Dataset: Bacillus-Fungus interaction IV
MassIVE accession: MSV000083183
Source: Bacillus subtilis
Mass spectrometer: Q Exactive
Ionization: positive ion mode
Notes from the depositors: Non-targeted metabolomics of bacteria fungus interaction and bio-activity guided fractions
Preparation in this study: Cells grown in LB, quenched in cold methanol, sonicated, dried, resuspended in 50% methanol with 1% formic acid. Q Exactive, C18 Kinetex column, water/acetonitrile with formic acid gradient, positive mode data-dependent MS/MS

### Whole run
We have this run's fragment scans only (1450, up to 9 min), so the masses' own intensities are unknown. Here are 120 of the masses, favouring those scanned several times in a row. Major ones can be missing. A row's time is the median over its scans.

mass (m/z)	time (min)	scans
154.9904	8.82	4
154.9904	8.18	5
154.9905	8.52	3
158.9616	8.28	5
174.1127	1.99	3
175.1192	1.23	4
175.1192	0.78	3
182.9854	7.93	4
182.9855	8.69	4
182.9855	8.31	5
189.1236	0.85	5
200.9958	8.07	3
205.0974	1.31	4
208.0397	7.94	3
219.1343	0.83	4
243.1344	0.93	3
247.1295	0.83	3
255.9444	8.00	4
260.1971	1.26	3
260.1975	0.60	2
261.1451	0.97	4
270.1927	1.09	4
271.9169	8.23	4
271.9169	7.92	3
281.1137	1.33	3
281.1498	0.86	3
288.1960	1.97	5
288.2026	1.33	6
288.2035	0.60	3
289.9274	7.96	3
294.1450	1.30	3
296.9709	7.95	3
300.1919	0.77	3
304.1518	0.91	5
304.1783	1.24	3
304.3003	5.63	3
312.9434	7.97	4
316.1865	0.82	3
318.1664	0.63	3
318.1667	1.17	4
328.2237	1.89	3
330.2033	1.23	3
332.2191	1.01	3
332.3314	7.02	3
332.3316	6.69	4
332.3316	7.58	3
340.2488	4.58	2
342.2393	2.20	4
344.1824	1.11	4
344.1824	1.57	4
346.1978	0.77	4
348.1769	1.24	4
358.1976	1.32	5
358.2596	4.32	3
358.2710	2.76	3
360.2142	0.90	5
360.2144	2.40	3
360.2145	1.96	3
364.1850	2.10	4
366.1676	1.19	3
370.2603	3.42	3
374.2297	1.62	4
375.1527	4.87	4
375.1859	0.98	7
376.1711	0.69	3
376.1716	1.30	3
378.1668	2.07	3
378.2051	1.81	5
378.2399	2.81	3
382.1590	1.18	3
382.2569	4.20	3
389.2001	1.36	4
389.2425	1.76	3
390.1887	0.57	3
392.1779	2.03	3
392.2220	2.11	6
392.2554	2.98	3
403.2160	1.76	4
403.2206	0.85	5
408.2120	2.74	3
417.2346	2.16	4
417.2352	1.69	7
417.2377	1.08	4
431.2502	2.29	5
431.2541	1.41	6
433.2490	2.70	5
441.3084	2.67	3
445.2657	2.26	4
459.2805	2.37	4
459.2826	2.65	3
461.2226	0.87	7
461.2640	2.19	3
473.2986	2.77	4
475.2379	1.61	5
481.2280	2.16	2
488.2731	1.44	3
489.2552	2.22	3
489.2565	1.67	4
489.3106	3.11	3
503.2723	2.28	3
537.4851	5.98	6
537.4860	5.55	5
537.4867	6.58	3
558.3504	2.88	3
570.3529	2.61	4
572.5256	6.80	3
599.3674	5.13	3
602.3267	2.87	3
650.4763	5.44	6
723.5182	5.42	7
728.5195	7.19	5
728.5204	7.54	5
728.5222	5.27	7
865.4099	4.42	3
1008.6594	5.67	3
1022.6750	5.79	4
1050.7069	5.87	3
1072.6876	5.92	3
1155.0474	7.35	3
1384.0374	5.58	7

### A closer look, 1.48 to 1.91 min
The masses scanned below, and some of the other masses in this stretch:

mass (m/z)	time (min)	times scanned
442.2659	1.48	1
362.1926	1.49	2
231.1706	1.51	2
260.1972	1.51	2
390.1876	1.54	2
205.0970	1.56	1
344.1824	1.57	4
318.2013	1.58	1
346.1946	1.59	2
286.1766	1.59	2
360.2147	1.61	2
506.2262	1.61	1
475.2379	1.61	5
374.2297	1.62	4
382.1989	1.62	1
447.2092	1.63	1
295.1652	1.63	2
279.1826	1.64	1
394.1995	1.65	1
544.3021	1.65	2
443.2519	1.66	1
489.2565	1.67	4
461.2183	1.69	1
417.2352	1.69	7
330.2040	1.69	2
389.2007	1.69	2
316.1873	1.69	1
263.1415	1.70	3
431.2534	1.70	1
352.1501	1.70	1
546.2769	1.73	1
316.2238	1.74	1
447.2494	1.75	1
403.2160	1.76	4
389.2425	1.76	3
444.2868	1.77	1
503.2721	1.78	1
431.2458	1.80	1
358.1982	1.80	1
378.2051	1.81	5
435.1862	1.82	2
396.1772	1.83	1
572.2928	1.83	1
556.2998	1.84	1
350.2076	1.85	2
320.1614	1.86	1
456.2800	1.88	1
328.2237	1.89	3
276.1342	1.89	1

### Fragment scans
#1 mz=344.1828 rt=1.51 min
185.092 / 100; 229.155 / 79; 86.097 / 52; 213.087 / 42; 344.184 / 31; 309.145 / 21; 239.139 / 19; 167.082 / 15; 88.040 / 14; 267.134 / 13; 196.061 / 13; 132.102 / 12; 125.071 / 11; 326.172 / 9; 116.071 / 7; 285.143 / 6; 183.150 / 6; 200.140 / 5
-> Losses from the precursor: H2O + NH3 to 309.145. Tentatively Asp-Pro-Ile, CCC(C)C(NC(=O)C1CCCN1C(=O)C(N)CC(=O)O)C(=O)O or a related isomer (C15H25N3O6, [M+H]+).
Chance of each structure for C15H25N3O6 [M+H]+:
Asp-Pro-Ile, CCC(C)C(NC(=O)C1CCCN1C(=O)C(N)CC(=O)O)C(=O)O (34%)
Asp-Pro-Leu, CC(C)CC(NC(=O)C1CCCN1C(=O)C(N)CC(=O)O)C(=O)O (16%)
none of these (50%)

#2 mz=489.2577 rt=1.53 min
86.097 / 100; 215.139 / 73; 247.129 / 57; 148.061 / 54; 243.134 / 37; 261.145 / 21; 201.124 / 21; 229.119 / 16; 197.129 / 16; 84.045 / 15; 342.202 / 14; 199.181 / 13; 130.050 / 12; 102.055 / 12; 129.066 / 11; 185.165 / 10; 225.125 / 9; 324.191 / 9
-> C21H37N4O9+; most likely C21H36N4O9 as [M+H]+. No structure assigned. Class: Polypeptides.

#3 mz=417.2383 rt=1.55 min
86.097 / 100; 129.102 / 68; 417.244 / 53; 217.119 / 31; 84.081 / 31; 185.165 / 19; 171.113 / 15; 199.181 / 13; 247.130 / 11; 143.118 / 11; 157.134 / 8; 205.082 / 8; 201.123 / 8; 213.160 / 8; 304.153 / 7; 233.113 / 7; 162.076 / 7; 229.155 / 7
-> By mass alone: 171.113 C8H15N2O2+, 143.118 C7H15N2O+, 129.102 C6H13N2O+, 86.097 C5H12N+, 84.081 C5H10N+. Commonly read as 86.097 (leucine or isoleucine immonium), 84.081 (lysine or pipecolate immonium), though other structures fit. Formula candidates: C23H33N2O5+ 0.75. Top candidate: [M+H]+ of C23H32N2O5. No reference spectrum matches.

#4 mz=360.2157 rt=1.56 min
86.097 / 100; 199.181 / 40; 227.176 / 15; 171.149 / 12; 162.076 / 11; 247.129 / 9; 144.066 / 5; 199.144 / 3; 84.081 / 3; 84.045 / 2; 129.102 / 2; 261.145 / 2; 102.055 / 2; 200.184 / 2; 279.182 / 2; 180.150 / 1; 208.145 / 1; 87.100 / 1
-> Tentatively Leu-Val-Glu, CC(C)CC(N)C(=O)NC(C(=O)NC(CCC(=O)O)C(=O)O)C(C)C or a related isomer (C16H29N3O6, [M+H]+).

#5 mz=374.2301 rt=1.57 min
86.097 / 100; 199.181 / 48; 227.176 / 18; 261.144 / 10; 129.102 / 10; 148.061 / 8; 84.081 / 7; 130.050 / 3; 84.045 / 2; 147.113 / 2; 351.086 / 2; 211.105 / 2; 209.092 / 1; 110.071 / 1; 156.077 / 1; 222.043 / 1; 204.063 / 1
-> Tentatively Ile-Ile-Glu, CCC(C)C(N)C(=O)NC(C(=O)NC(CCC(=O)O)C(=O)O)C(C)CC or a related isomer (C17H31N3O6, [M+H]+).
Chance of each structure for C17H31N3O6 [M+H]+:
Ile-Ile-Glu, CCC(C)C(N)C(=O)NC(C(=O)NC(CCC(=O)O)C(=O)O)C(C)CC (17%)
Leu-Leu-Glu, CC(C)CC(N)C(=O)NC(CC(C)C)C(=O)NC(CCC(=O)O)C(=O)O (10%)
Ile-Leu-Glu, CCC(C)C(N)C(=O)NC(CC(C)C)C(=O)NC(CCC(=O)O)C(=O)O (7%)
Leu-Ile-Glu, CCC(C)C(NC(=O)C(N)CC(C)C)C(=O)NC(CCC(=O)O)C(=O)O (5%)
none of these (61%)

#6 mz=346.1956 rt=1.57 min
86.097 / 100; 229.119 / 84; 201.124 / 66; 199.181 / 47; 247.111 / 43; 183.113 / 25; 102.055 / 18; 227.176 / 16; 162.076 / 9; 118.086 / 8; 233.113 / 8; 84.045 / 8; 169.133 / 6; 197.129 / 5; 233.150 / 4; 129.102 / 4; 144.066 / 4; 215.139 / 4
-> Best ion formula, uncertain: C15H28N3O6+. This scan alone may not settle the call.
Chance of each structure for C15H27N3O6 [M+H]+:
Glu-Val-Val, CC(C)C(NC(=O)C(NC(=O)C(N)CCC(=O)O)C(C)C)C(=O)O (20%)
none of these (80%)

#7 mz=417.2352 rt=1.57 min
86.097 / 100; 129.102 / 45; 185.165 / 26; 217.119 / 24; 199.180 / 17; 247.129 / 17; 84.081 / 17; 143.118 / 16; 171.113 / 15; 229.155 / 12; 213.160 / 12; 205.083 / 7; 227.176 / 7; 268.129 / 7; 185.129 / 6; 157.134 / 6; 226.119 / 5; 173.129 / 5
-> C18H33N4O7+; most likely C18H32N4O7 as [M+H]+. No structure assigned.

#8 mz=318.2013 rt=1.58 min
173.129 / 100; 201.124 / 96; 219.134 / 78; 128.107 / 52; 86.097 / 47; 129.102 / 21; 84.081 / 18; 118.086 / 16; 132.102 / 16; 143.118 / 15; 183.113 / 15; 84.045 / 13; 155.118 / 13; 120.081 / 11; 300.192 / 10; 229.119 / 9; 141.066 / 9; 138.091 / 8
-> C14H28N3O5+; most likely C14H27N3O5 as [M+H]+. No structure assigned.
Chance of each structure for C14H27N3O5 [M+H]+:
Val-Thr-Val, CC(C)C(N)C(=O)NC(C(=O)NC(C(=O)O)C(C)C)C(C)O (24%)
none of these (76%)

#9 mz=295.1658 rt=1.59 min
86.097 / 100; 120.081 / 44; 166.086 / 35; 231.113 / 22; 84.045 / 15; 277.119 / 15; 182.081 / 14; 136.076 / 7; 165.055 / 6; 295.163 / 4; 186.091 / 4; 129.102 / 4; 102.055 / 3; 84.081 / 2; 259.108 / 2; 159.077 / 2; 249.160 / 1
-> Tentatively H-Leu-Tyr-OH, CC(C)CC(N)C(=O)NC(Cc1ccc(O)cc1)C(=O)O or a related isomer (C15H22N2O4, [M+H]+). Class: Carboxylic acids and derivatives.

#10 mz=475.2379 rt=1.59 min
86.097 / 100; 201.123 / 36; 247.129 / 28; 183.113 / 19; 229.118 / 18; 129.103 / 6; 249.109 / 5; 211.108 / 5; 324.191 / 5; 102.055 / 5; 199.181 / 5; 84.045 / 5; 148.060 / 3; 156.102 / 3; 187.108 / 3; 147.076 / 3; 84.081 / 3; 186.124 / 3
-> C20H35N4O9+; most likely C20H34N4O9 as [M+H]+. No structure assigned. This scan alone may not settle the call.

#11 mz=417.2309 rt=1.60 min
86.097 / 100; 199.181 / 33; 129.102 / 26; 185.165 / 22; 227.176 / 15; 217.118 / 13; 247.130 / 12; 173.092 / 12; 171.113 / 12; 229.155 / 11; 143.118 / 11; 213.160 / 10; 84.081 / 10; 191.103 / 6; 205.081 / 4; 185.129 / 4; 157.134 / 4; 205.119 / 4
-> By mass alone: 173.092 C7H13N2O3+, 143.118 C7H15N2O+, 129.102 C6H13N2O+, 86.097 C5H12N+, 84.081 C5H10N+. Commonly read as 86.097 (leucine or isoleucine immonium), though other structures fit. Formula: undetermined. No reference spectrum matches.

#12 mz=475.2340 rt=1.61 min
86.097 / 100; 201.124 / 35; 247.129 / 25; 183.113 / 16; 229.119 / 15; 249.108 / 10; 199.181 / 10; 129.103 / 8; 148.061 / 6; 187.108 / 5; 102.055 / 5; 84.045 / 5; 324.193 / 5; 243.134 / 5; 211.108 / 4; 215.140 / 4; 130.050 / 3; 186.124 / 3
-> By mass alone: 129.103 C6H13N2O+, 102.055 C4H8NO2+, 86.097 C5H12N+. Commonly read as 86.097 (leucine or isoleucine immonium), though other structures fit. Formula: undetermined. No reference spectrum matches.

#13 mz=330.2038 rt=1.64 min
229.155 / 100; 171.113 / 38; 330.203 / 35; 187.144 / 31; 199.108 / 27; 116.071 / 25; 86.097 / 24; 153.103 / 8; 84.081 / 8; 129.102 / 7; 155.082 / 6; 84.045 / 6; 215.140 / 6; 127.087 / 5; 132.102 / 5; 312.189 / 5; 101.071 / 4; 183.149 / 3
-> Tentatively Thr-Pro-Ile, CCC(C)C(NC(=O)C1CCCN1C(=O)C(N)C(C)O)C(=O)O or a related isomer (C15H27N3O5, [M+H]+).
Chance of each structure for C15H27N3O5 [M+H]+:
Thr-Pro-Ile, CCC(C)C(NC(=O)C1CCCN1C(=O)C(N)C(C)O)C(=O)O (42%)
Thr-Pro-Leu, CC(C)CC(NC(=O)C1CCCN1C(=O)C(N)C(C)O)C(=O)O (17%)
none of these (41%)

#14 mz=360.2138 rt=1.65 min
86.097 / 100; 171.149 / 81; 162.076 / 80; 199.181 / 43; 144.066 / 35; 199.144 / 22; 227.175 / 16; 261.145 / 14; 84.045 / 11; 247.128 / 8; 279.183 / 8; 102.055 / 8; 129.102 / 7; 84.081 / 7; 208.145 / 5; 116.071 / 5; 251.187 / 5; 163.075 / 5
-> Tentatively Leu-Val-Glu, CC(C)CC(N)C(=O)NC(C(=O)NC(CCC(=O)O)C(=O)O)C(C)C or a related isomer (C16H29N3O6, [M+H]+).

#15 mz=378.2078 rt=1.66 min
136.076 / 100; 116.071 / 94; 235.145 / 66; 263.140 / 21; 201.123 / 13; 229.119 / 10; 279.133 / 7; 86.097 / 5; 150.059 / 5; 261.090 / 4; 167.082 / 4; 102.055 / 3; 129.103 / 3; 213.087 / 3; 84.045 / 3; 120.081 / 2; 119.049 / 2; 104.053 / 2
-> By mass alone: 136.076 C8H10NO+, 116.071 C5H10NO2+, 86.097 C5H12N+. Commonly read as 136.076 (tyrosine immonium), though other structures fit. Formula: undetermined. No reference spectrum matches.

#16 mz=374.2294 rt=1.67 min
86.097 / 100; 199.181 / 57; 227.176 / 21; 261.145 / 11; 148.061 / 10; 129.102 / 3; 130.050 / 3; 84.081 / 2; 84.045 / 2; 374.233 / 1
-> Tentatively Ile-Ile-Glu, CCC(C)C(N)C(=O)NC(C(=O)NC(CCC(=O)O)C(=O)O)C(C)CC or a related isomer (C17H31N3O6, [M+H]+).
Chance of each structure for C17H31N3O6 [M+H]+:
Ile-Ile-Glu, CCC(C)C(N)C(=O)NC(C(=O)NC(CCC(=O)O)C(=O)O)C(C)CC (17%)
Leu-Leu-Glu, CC(C)CC(N)C(=O)NC(CC(C)C)C(=O)NC(CCC(=O)O)C(=O)O (10%)
Ile-Leu-Glu, CCC(C)C(N)C(=O)NC(CC(C)C)C(=O)NC(CCC(=O)O)C(=O)O (7%)
Leu-Ile-Glu, CCC(C)C(NC(=O)C(N)CC(C)C)C(=O)NC(CCC(=O)O)C(=O)O (5%)
none of these (61%)

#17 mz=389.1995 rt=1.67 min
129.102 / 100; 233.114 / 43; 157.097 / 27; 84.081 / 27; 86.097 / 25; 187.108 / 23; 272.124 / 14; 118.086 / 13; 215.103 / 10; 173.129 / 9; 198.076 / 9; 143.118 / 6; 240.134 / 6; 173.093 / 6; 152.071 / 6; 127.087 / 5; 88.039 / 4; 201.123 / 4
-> By mass alone: 157.097 C7H13N2O2+, 129.102 C6H13N2O+, 118.086 C5H12NO2+, 86.097 C5H12N+, 84.081 C5H10N+. Commonly read as 86.097 (leucine or isoleucine immonium), 84.081 (lysine or pipecolate immonium), though other structures fit. Formula: undetermined. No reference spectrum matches.

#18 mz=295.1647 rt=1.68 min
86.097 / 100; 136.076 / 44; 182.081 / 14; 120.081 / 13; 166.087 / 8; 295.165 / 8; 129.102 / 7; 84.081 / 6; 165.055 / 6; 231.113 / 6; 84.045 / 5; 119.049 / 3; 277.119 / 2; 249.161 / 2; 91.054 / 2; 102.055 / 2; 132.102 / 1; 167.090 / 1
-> C15H22N2O4, [M+H]+: Ile-Tyr or an isomer (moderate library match). CCC(C)C(N)C(=O)NC(Cc1ccc(O)cc1)C(=O)O. Class: Carboxylic acids and derivatives.

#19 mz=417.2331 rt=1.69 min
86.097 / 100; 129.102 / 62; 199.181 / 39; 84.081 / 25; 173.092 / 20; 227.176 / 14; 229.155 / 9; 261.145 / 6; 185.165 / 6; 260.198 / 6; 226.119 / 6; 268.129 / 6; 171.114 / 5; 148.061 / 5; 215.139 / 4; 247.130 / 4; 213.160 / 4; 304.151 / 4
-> C18H33N4O7+; most likely C18H32N4O7 as [M+H]+. No structure assigned.

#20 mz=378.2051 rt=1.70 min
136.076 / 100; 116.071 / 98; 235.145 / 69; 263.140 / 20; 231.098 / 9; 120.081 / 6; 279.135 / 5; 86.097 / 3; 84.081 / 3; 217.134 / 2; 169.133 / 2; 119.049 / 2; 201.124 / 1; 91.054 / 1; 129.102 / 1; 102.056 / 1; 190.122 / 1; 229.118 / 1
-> C19H28N3O5+; most likely C19H27N3O5 as [M+H]+. No structure assigned. Class: Carboxylic acids and derivatives.
Chance of each structure for C19H27N3O5 [M+H]+:
Val-Tyr-Pro, CC(C)C(N)C(=O)NC(Cc1ccc(O)cc1)C(=O)N1CCCC1C(=O)O (27%)
Tyr-Val-Pro, CC(C)C(NC(=O)C(N)Cc1ccc(O)cc1)C(=O)N1CCCC1C(=O)O (20%)
none of these (53%)

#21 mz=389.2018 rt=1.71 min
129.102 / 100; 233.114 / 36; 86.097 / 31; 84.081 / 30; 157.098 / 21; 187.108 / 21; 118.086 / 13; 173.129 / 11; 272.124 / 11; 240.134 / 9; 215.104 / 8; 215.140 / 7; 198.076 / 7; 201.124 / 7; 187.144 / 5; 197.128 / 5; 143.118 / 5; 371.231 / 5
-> By mass alone: 157.098 C7H13N2O2+, 129.102 C6H13N2O+, 118.086 C5H12NO2+, 86.097 C5H12N+, 84.081 C5H10N+. Commonly read as 86.097 (leucine or isoleucine immonium), 84.081 (lysine or pipecolate immonium), though other structures fit. Formula candidates: C16H29N4O7+ 0.12. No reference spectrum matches.

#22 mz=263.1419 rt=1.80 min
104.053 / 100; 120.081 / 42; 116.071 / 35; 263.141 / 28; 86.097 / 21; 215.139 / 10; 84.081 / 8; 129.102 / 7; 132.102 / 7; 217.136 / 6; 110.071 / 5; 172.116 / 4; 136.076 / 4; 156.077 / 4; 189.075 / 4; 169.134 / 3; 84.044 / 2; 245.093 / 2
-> Losses from the precursor: CH4S to 215.139. By mass alone: 116.071 C5H10NO2+, 86.097 C5H12N+, 84.081 C5H10N+. Commonly read as 86.097 (leucine or isoleucine immonium), though other structures fit. Formula candidates: C11H23N2O3S+ 0.85. Top candidate: [M+H]+ of C11H22N2O3S. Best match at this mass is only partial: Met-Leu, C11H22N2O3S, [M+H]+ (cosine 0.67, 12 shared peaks). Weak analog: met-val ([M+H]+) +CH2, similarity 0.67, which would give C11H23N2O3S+.

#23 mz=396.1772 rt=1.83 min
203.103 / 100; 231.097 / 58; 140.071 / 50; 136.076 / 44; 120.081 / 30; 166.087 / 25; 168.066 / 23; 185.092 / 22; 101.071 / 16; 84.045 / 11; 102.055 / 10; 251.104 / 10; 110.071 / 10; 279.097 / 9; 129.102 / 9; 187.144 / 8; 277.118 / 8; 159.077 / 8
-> C18H26N3O7+; most likely C18H25N3O7 as [M+H]+. No structure assigned.

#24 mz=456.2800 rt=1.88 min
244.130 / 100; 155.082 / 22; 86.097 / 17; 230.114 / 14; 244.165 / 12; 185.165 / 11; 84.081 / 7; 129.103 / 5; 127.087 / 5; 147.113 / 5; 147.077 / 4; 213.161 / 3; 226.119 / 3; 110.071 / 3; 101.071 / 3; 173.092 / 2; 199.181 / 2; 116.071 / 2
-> Best ion formula, uncertain: C21H38N5O6+.

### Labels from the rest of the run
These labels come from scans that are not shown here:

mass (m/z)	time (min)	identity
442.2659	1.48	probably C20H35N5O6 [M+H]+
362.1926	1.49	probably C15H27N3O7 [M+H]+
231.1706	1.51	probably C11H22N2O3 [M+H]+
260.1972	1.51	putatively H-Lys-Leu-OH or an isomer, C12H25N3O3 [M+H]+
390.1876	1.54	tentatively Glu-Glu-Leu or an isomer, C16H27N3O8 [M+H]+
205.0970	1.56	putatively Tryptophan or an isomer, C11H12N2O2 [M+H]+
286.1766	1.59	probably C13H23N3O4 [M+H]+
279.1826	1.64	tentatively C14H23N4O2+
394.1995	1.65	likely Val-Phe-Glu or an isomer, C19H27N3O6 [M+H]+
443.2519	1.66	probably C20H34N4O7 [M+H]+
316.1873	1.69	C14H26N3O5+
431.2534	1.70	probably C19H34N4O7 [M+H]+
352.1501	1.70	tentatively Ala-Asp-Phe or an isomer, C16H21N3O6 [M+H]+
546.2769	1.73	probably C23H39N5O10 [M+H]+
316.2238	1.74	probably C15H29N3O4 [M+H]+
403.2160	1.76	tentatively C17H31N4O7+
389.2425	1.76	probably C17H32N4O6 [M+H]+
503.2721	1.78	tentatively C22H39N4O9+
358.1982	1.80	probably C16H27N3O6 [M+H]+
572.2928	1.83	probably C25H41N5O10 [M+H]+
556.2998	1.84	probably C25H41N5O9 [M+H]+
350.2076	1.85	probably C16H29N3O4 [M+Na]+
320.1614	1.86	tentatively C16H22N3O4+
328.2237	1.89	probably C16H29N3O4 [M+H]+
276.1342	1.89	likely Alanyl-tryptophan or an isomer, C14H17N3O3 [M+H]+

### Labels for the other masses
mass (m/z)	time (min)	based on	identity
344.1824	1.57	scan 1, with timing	tentatively Asp-Pro-Ile or an isomer, C15H25N3O6 [M+H]+, though it may just be [M+H-H2O]+ of the molecule that gives 362.1926 (C15H27N3O7)
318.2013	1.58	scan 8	probably C14H27N3O5 [M+H]+
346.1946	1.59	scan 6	tentatively C15H28N3O6+
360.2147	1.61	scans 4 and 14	tentatively Leu-Val-Glu or an isomer, C16H29N3O6 [M+H]+
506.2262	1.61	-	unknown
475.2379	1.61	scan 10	probably C20H34N4O9 [M+H]+
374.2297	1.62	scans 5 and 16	tentatively Ile-Ile-Glu or an isomer, C17H31N3O6 [M+H]+
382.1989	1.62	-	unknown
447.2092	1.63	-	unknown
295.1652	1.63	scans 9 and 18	tentatively H-Leu-Tyr-OH or an isomer, C15H22N2O4 [M+H]+
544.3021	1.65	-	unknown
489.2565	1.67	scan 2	probably C21H36N4O9 [M+H]+
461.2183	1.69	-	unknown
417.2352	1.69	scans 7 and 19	probably C18H32N4O7 [M+H]+
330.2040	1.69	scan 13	tentatively Thr-Pro-Ile or an isomer, C15H27N3O5 [M+H]+
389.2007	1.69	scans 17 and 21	unknown
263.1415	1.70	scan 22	unknown
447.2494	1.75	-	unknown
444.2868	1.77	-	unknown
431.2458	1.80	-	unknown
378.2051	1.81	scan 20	probably C19H27N3O5 [M+H]+
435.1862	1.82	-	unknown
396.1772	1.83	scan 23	probably C18H25N3O7 [M+H]+
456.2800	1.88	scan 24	tentatively C21H38N5O6+